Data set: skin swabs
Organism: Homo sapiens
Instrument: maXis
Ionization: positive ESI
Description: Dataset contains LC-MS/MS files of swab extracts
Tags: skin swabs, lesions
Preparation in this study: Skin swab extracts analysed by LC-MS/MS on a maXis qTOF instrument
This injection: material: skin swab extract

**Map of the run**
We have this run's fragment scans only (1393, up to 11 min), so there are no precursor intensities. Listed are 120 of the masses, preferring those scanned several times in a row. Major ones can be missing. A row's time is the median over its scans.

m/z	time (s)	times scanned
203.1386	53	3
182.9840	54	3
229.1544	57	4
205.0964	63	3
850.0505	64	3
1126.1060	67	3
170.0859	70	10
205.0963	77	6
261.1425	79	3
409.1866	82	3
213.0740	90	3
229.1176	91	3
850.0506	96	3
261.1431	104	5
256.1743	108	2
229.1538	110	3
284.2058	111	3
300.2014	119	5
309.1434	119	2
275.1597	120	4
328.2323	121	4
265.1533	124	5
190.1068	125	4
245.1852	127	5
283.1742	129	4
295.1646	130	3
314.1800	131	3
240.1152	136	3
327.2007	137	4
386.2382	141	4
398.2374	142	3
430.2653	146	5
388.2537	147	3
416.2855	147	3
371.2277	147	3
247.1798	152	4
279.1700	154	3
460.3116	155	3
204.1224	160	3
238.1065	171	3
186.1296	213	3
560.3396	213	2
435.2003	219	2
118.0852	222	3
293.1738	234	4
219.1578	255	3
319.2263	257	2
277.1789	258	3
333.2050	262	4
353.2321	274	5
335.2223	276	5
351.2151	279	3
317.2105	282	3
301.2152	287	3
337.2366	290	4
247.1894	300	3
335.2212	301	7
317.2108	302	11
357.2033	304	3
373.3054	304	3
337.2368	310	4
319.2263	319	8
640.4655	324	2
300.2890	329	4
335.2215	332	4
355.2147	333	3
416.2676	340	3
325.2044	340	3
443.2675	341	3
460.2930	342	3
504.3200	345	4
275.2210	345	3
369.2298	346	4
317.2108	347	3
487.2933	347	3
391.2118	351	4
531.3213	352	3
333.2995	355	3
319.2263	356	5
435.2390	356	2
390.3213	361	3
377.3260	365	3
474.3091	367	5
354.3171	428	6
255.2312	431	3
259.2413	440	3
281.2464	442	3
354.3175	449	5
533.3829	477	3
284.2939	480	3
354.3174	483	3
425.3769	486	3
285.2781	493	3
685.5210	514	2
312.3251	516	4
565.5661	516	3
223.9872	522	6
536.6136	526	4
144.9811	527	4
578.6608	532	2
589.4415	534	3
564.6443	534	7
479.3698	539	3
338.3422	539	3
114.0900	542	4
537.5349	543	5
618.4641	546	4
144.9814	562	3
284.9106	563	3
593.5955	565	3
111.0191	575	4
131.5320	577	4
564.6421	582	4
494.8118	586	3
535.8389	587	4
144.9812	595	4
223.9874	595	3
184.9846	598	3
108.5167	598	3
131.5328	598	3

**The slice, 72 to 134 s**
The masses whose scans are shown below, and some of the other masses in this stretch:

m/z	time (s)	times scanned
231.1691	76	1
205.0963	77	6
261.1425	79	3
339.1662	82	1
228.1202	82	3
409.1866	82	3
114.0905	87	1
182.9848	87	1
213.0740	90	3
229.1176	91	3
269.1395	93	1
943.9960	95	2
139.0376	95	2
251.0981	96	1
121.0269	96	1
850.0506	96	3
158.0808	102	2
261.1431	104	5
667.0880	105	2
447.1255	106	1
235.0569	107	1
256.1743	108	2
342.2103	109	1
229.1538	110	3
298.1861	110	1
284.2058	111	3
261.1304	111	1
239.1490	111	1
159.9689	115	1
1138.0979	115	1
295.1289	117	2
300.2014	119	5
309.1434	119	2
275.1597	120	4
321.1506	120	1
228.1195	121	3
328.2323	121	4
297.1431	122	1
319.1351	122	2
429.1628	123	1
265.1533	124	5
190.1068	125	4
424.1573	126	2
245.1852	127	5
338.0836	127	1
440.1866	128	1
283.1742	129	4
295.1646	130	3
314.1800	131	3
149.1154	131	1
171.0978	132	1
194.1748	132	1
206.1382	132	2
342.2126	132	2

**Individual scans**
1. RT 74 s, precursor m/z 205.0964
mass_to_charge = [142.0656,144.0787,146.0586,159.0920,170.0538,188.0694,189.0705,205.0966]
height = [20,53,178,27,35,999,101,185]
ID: [M+H]+ of C11H12N2O2, probably Tryptophan, NC(Cc1c[nH]c2ccccc12)C(=O)O. Estimated probability 0.82. Likely class: Indoles and derivatives.
Candidates for C11H12N2O2 [M+H]+, with the chance of each: Tryptophan, NC(Cc1c[nH]c2ccccc12)C(=O)O 0.82; none of these 0.18
Peak formulas, by exact mass: 144.0787 C10H10N+ (CH3NO2 lost); 146.0586 C9H8NO+ (C2H5NO lost); 188.0694 C11H10NO2+ (NH3 lost); 205.0966 C11H13N2O2+ (precursor)

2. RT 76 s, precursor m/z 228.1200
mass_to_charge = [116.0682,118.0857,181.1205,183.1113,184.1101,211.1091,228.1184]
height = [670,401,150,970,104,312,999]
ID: Best ion formula, uncertain: C9H19NNaO4+. Another ion of the same compound would help confirm this.

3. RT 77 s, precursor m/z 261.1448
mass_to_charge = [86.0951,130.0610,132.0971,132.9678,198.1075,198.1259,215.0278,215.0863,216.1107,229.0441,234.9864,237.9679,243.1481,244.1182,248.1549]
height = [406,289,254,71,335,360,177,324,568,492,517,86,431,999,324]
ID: Precursor loses NH3 to 244.1182. Low-mass fragments fit 86.0951 C5H12N+. Often a marker: 86.0951 (leucine or isoleucine immonium); isomers are possible.

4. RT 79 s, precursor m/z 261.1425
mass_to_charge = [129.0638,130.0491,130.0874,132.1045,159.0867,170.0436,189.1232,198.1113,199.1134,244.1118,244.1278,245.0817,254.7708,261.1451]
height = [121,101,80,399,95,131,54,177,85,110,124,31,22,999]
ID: Best ion formula, uncertain: C11H21N2O5+.

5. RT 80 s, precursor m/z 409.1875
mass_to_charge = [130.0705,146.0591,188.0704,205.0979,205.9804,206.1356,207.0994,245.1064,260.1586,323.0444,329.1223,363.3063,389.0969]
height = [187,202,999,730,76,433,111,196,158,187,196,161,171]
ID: Elutes with scan 1, and together they fit one molecule, C11H12N2O2, as [M+H]+ there and [2M+H]+ here. The ion is then C22H25N4O4+.
Peak formulas, by exact mass: 146.0591 C9H8NO+; 188.0704 C11H10NO2+; 205.0979 C11H13N2O2+; 245.1064 C17H13N2+ (C5H12N2O4 lost); 329.1223 C16H17N4O4+ (C6H8 lost)

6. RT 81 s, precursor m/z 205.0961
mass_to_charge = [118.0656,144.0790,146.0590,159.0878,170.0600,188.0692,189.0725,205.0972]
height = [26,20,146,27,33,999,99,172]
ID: Level 2: Tryptophan | C11H12N2O2 | [M+H]+ | c1ccc2[nH]cc(CC(N)C(=O)O)c2c1 The isomer O=C(O)CNCc1c[nH]c2ccccc12 fits about as well. Belongs to Indoles and derivatives.
Peak formulas, by exact mass: 118.0656 C8H8N+ (C3H5NO2 lost); 144.0790 C10H10N+ (CH3NO2 lost); 146.0590 C9H8NO+ (C2H5NO lost); 170.0600 C11H8NO+ (H2O + NH3 lost); 188.0692 C11H10NO2+ (NH3 lost); 205.0972 C11H13N2O2+ (precursor)

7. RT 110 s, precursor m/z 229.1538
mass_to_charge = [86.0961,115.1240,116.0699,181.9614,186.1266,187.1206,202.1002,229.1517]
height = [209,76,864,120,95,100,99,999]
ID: C11H21N2O3+; most likely C11H20N2O3 as [M+H]+. No structure assigned. Estimated probability 0.91. Likely class: Carboxylic acids and derivatives. A better scan would help confirm this.
Peak formulas, by exact mass: 86.0961 C5H12N+ (C6H9NO3 lost); 115.1240 C6H15N2+ (C5H6O3 lost); 116.0699 C5H10NO2+ (C6H11NO lost); 229.1517 C11H21N2O3+ (precursor)

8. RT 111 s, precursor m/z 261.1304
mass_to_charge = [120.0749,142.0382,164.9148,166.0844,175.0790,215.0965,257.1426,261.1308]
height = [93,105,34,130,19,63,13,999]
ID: Best ion formula, uncertain: C10H22NaO6+. Another ion of the same compound would help confirm this. Estimated probability 0.70.

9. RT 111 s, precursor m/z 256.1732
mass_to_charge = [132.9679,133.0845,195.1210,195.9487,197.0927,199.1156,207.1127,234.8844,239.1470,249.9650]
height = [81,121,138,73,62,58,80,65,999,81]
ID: [M+NH4]+ of C10H22O6, probably pentaethylene glycol, OCCOCCOCCOCCOCCO. A better scan would help confirm this. Estimated probability 0.81.
Candidates for C10H22O6 [M+NH4]+, with the chance of each: pentaethylene glycol, OCCOCCOCCOCCOCCO 0.81; none of these 0.19
Peak formulas, by exact mass: 133.0845 C6H13O3+ (piece *CCOCCOCCO); 195.1210 C8H19O5+ (piece *OCCOCCOCCOCCO); 239.1470 C10H23O6+ (NH3 lost)

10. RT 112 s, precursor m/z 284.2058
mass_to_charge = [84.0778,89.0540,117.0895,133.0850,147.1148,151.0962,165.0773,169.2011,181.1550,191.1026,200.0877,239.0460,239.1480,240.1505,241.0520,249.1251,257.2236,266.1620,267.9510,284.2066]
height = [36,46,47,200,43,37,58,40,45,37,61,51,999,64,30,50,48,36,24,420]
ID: C12H30NO6+; most likely C12H26O6 as [M+NH4]+. No structure assigned. Estimated probability 0.86. Likely class: Organooxygen compounds. A better scan would help confirm this.
Candidates for C12H26O6 [M+NH4]+, with the chance of each: 3,6,9,12,15-Pentaoxaheptadecan-1-ol, CCOCCOCCOCCOCCOCCO 0.49; none of these 0.51
Peak formulas, by exact mass: 117.0895 C6H13O2+; 133.0850 C6H13O3+; 147.1148 C11H15+; 239.1480 C10H23O6+ (C2H7N lost); 284.2066 C12H30NO6+ (precursor)

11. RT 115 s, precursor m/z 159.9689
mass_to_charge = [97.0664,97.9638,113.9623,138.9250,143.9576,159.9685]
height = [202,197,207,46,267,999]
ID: Best ion formula, uncertain: C4H2NO4S+. A better scan would help confirm this.

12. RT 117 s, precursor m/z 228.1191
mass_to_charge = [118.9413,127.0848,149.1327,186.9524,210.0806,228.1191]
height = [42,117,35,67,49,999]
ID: Best ion formula, uncertain: C9H19NNaO4+. Another ion of the same compound would help confirm this.

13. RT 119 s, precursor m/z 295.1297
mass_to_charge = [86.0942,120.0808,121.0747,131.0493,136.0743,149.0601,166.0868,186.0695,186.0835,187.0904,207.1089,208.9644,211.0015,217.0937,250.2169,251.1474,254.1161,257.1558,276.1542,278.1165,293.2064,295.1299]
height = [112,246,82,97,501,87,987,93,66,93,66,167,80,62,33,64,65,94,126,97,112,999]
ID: [M+H]+ of C14H18N2O5; a weak lead is Glutamylphenylalanine, NC(CCC(=O)NC(Cc1ccccc1)C(=O)O)C(=O)O or something close to it. Estimated probability 0.65. Likely class: Carboxylic acids and derivatives.
Candidates for C14H18N2O5 [M+H]+, with the chance of each: Glutamylphenylalanine, NC(CCC(=O)NC(Cc1ccccc1)C(=O)O)C(=O)O 0.43; none of these 0.57
Peak formulas, by exact mass: 120.0808 C8H10N+ (C6H9NO5 lost); 121.0747 C7H9N2+ (C7H10O5 lost); 131.0493 C9H7O+ (C5H12N2O4 lost); 136.0743 C8H10NO+ (C6H9NO4 lost); 149.0601 C9H9O2+ (C5H10N2O3 lost); 166.0868 C9H12NO2+ (C5H7NO3 lost); 295.1299 C14H19N2O5+ (precursor)

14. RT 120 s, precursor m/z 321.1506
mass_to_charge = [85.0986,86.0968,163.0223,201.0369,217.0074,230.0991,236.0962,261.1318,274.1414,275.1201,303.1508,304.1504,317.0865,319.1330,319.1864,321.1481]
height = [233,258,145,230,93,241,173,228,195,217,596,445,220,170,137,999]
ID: Precursor loses C2H4O2 to 261.1318. Low-mass fragments fit 86.0968 C5H12N+. Often a marker: 86.0968 (leucine or isoleucine immonium); isomers are possible.

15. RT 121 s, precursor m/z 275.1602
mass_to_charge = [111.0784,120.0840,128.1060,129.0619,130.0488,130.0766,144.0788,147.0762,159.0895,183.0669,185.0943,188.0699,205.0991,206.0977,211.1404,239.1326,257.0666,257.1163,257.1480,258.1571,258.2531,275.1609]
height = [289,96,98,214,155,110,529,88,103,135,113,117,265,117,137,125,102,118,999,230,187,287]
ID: Tentatively N(2)-(3-hydroxy-3-methylhexanoyl)-glutamine, CCCC(C)(O)CC(=O)NC(CCC(N)=O)C(=O)O (C12H22N2O5, [M+H]+). Estimated probability 0.53. Likely class: Carboxylic acids and derivatives. A better scan would help confirm this.
Candidates for C12H22N2O5 [M+H]+, with the chance of each: N(2)-(3-hydroxy-3-methylhexanoyl)-glutamine, CCCC(C)(O)CC(=O)NC(CCC(N)=O)C(=O)O 0.53; none of these 0.47
Peak formulas, by exact mass: 128.1060 C7H14NO+ (C5H9NO4 lost); 130.0488 C5H8NO3+ (C7H15NO2 lost); 144.0788 C10H10N+; 147.0762 C5H11N2O3+ (C7H12O2 lost); 183.0669 C9H11O4+; 205.0991 C11H13N2O2+; 257.1480 C12H21N2O4+ (H2O lost); 275.1609 C12H23N2O5+ (precursor)

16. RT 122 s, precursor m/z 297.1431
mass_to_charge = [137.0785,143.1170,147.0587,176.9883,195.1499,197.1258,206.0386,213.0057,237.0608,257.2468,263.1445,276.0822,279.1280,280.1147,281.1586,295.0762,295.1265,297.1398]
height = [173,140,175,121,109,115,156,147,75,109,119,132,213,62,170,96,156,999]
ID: Appears at about the same time as scan 15, and together they fit one molecule, C12H22N2O5, as [M+H]+ there and [M+Na]+ here. That would make the ion C12H22N2NaO5+.

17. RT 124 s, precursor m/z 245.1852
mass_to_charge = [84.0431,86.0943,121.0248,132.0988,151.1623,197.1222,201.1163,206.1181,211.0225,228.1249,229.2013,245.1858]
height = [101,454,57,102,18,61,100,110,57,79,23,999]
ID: Composition C12H25N2O3+; not identified further. A better scan would help confirm this.

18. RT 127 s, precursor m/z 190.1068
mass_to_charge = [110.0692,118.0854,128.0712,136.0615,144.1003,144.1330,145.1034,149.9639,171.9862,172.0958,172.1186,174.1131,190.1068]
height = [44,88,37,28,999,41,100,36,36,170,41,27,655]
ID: Composition C8H16NO4+; not identified further. Estimated probability 1.00. Likely class: Carboxylic acids and derivatives.
Peak formulas, by exact mass: 118.0854 C5H12NO2+ (C3H4O2 lost); 144.1003 C7H14NO2+ (CH2O2 lost); 172.0958 C8H14NO3+ (H2O lost); 190.1068 C8H16NO4+ (precursor)

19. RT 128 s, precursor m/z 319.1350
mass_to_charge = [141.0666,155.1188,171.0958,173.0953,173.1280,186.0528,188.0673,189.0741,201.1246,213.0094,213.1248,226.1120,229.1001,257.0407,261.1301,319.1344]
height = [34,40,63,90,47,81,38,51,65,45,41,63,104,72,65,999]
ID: Composition C12H24NaO8+; not identified further. Another ion of the same compound would help confirm this.

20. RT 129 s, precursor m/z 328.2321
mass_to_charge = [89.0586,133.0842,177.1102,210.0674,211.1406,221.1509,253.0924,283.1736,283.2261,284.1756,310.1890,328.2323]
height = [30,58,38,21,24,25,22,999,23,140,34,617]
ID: Tentatively CCOCCOCCOCCOCCOCCOCCO (C14H30O7, [M+NH4]+). Estimated probability 0.57. Likely class: Organooxygen compounds. A better scan would help confirm this.
Candidates for C14H30O7 [M+NH4]+, with the chance of each: CCOCCOCCOCCOCCOCCOCCO 0.57; none of these 0.43
Peak formulas, by exact mass: 133.0842 C6H13O3+; 283.1736 C12H27O7+ (C2H7N lost); 328.2323 C14H34NO7+ (precursor)

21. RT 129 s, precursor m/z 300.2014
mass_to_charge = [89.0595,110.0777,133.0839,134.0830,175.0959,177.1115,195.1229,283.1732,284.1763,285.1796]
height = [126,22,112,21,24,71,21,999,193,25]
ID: Hexaethylene glycol, OCCOCCOCCOCCOCCOCCO; C12H26O7, [M+NH4]+. No standard was run. Estimated probability 0.95. Likely class: Organooxygen compounds.
Candidates for C12H26O7 [M+NH4]+, with the chance of each: Hexaethylene glycol, OCCOCCOCCOCCOCCOCCO 0.95; none of these 0.05
Peak formulas, by exact mass: 89.0595 C4H9O2+ (piece *CCOCCO); 133.0839 C6H13O3+ (piece *CCOCCOCCO); 283.1732 C12H27O7+ (NH3 lost)

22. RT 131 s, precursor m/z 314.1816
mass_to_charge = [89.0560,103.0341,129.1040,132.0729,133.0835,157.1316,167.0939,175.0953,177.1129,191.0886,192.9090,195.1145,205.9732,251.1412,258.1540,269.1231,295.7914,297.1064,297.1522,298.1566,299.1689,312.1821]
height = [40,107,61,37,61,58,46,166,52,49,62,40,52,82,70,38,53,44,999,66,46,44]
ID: C12H28NO8+; most likely C12H24O8 as [M+NH4]+. No structure assigned. A better scan would help confirm this. Estimated probability 0.90.
Peak formulas, by exact mass: 177.1129 C8H17O4+ (C4H11NO4 lost); 297.1522 C12H25O8+ (NH3 lost)

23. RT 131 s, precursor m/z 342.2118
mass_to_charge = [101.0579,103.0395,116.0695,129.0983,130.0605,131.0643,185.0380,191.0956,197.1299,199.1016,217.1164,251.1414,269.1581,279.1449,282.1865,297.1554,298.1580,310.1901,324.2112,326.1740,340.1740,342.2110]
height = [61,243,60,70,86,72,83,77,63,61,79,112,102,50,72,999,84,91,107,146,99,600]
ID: Precursor loses C2H7N to 297.1554. Low-mass fragments fit 116.0695 C5H10NO2+.

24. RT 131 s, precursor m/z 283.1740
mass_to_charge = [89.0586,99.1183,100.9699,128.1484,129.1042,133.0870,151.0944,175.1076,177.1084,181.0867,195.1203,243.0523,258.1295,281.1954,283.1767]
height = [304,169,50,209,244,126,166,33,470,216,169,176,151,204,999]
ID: Best ion formula, uncertain: C12H27O7+.

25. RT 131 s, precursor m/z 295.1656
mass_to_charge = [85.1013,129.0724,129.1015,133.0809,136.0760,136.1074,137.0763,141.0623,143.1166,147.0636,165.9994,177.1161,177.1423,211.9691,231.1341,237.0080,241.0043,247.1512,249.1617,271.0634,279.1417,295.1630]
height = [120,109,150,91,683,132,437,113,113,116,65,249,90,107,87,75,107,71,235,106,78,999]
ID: C15H23N2O4+; most likely C15H22N2O4 as [M+H]+. No structure assigned. Estimated probability 0.80. Likely class: Carboxylic acids and derivatives.
Peak formulas, by exact mass: 85.1013 C6H13+; 129.1015 C6H13N2O+ (C9H10O3 lost); 136.0760 C8H10NO+ (C7H13NO3 lost); 143.1166 C7H15N2O+ (C8H8O3 lost); 147.0636 C6H11O4+ (C9H12N2 lost); 231.1341 C10H19N2O4+ (C5H4 lost); 249.1617 C14H21N2O2+ (CH2O2 lost); 295.1630 C15H23N2O4+ (precursor)

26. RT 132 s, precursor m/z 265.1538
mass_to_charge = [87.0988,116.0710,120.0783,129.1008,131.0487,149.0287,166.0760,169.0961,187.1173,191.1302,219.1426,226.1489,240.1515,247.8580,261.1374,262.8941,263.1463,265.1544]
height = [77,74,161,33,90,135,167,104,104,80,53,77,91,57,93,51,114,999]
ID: Best ion formula, uncertain: C14H21N2O3+. A better scan would help confirm this.

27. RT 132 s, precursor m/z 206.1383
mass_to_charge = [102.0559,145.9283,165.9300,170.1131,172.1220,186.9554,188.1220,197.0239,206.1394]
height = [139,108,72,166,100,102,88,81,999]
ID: Best ion formula, uncertain: C9H20NO4+.

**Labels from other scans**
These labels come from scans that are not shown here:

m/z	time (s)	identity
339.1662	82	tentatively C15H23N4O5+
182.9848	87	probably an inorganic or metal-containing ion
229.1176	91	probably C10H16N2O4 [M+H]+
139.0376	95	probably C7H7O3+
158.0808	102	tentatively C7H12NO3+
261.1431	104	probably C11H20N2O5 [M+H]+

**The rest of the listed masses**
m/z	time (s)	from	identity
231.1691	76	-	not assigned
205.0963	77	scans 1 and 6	likely Tryptophan, C11H12N2O2 [M+H]+
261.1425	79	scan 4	tentatively C11H21N2O5+
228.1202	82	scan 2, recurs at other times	tentatively C9H19NNaO4+ (perhaps background, or a peak's tail)
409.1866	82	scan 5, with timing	probably [2M+H]+ of the molecule that gives 205.0963 (likely Tryptophan)
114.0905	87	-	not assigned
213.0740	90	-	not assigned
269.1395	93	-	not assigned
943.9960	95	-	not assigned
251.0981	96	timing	probably [M+Na]+ of the molecule that gives 229.1176 (C10H16N2O4)
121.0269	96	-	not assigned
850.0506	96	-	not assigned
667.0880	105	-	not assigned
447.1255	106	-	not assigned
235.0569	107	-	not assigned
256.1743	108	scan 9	likely pentaethylene glycol, C10H22O6 [M+NH4]+, usually a lab contaminant
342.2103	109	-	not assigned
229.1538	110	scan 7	probably C11H20N2O3 [M+H]+
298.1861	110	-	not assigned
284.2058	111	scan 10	probably C12H26O6 [M+NH4]+, in a PEG-type series, so probably a contaminant
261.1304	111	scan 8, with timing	probably [M+Na]+ of the molecule that gives 256.1743 (likely pentaethylene glycol), usually a lab contaminant
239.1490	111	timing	probably [M+H]+ of the molecule that gives 256.1743 (likely pentaethylene glycol), usually a lab contaminant
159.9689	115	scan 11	tentatively C4H2NO4S+
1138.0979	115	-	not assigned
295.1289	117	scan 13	tentatively Glutamylphenylalanine or an isomer, C14H18N2O5 [M+H]+
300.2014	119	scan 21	Hexaethylene glycol, C12H26O7 [M+NH4]+, usually a lab contaminant
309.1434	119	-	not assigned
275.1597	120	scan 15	tentatively N(2)-(3-hydroxy-3-methylhexanoyl)-glutamine, C12H22N2O5 [M+H]+
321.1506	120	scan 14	not assigned
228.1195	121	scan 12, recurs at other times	tentatively C9H19NNaO4+ (perhaps background, or a peak's tail)
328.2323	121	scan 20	tentatively CCOCCOCCOCCOCCOCCOCCO, C14H30O7 [M+NH4]+, usually a lab contaminant
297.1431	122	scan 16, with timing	probably [M+Na]+ of the molecule that gives 275.1597 (tentatively N(2)-(3-hydroxy-3-methylhexanoyl)-glutamine)
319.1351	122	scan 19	probably C12H24NaO8+
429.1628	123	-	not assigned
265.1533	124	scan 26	tentatively C14H21N2O3+
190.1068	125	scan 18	C8H16NO4+
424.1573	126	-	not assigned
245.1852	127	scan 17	probably C12H25N2O3+
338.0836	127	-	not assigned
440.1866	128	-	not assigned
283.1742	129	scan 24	tentatively C12H27O7+, in a PEG-type series, so probably a contaminant
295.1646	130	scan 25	probably C15H22N2O4 [M+H]+
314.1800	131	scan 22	probably C12H24O8 [M+NH4]+
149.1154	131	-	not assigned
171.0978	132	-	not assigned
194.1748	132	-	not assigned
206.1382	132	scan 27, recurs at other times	tentatively C9H20NO4+ (perhaps background, or a peak's tail)
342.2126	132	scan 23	not assigned

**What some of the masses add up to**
- At 77 s, 2 masses probably come from one molecule, likely Tryptophan (C11H12N2O2): 205.0963 [M+H]+ and 409.1866 [2M+H]+.
- At 91 s, 2 masses probably come from one molecule, C10H16N2O4: 229.1176 [M+H]+ and 251.0981 [M+Na]+.
- At 108 s, 3 masses probably come from one molecule, likely pentaethylene glycol (C10H22O6), usually a lab contaminant: 256.1743 [M+NH4]+, 239.1490 [M+H]+ and 261.1304 [M+Na]+.
- At 120 s, 2 masses probably come from one molecule, tentatively N(2)-(3-hydroxy-3-methylhexanoyl)-glutamine (C12H22N2O5): 275.1597 [M+H]+ and 297.1431 [M+Na]+.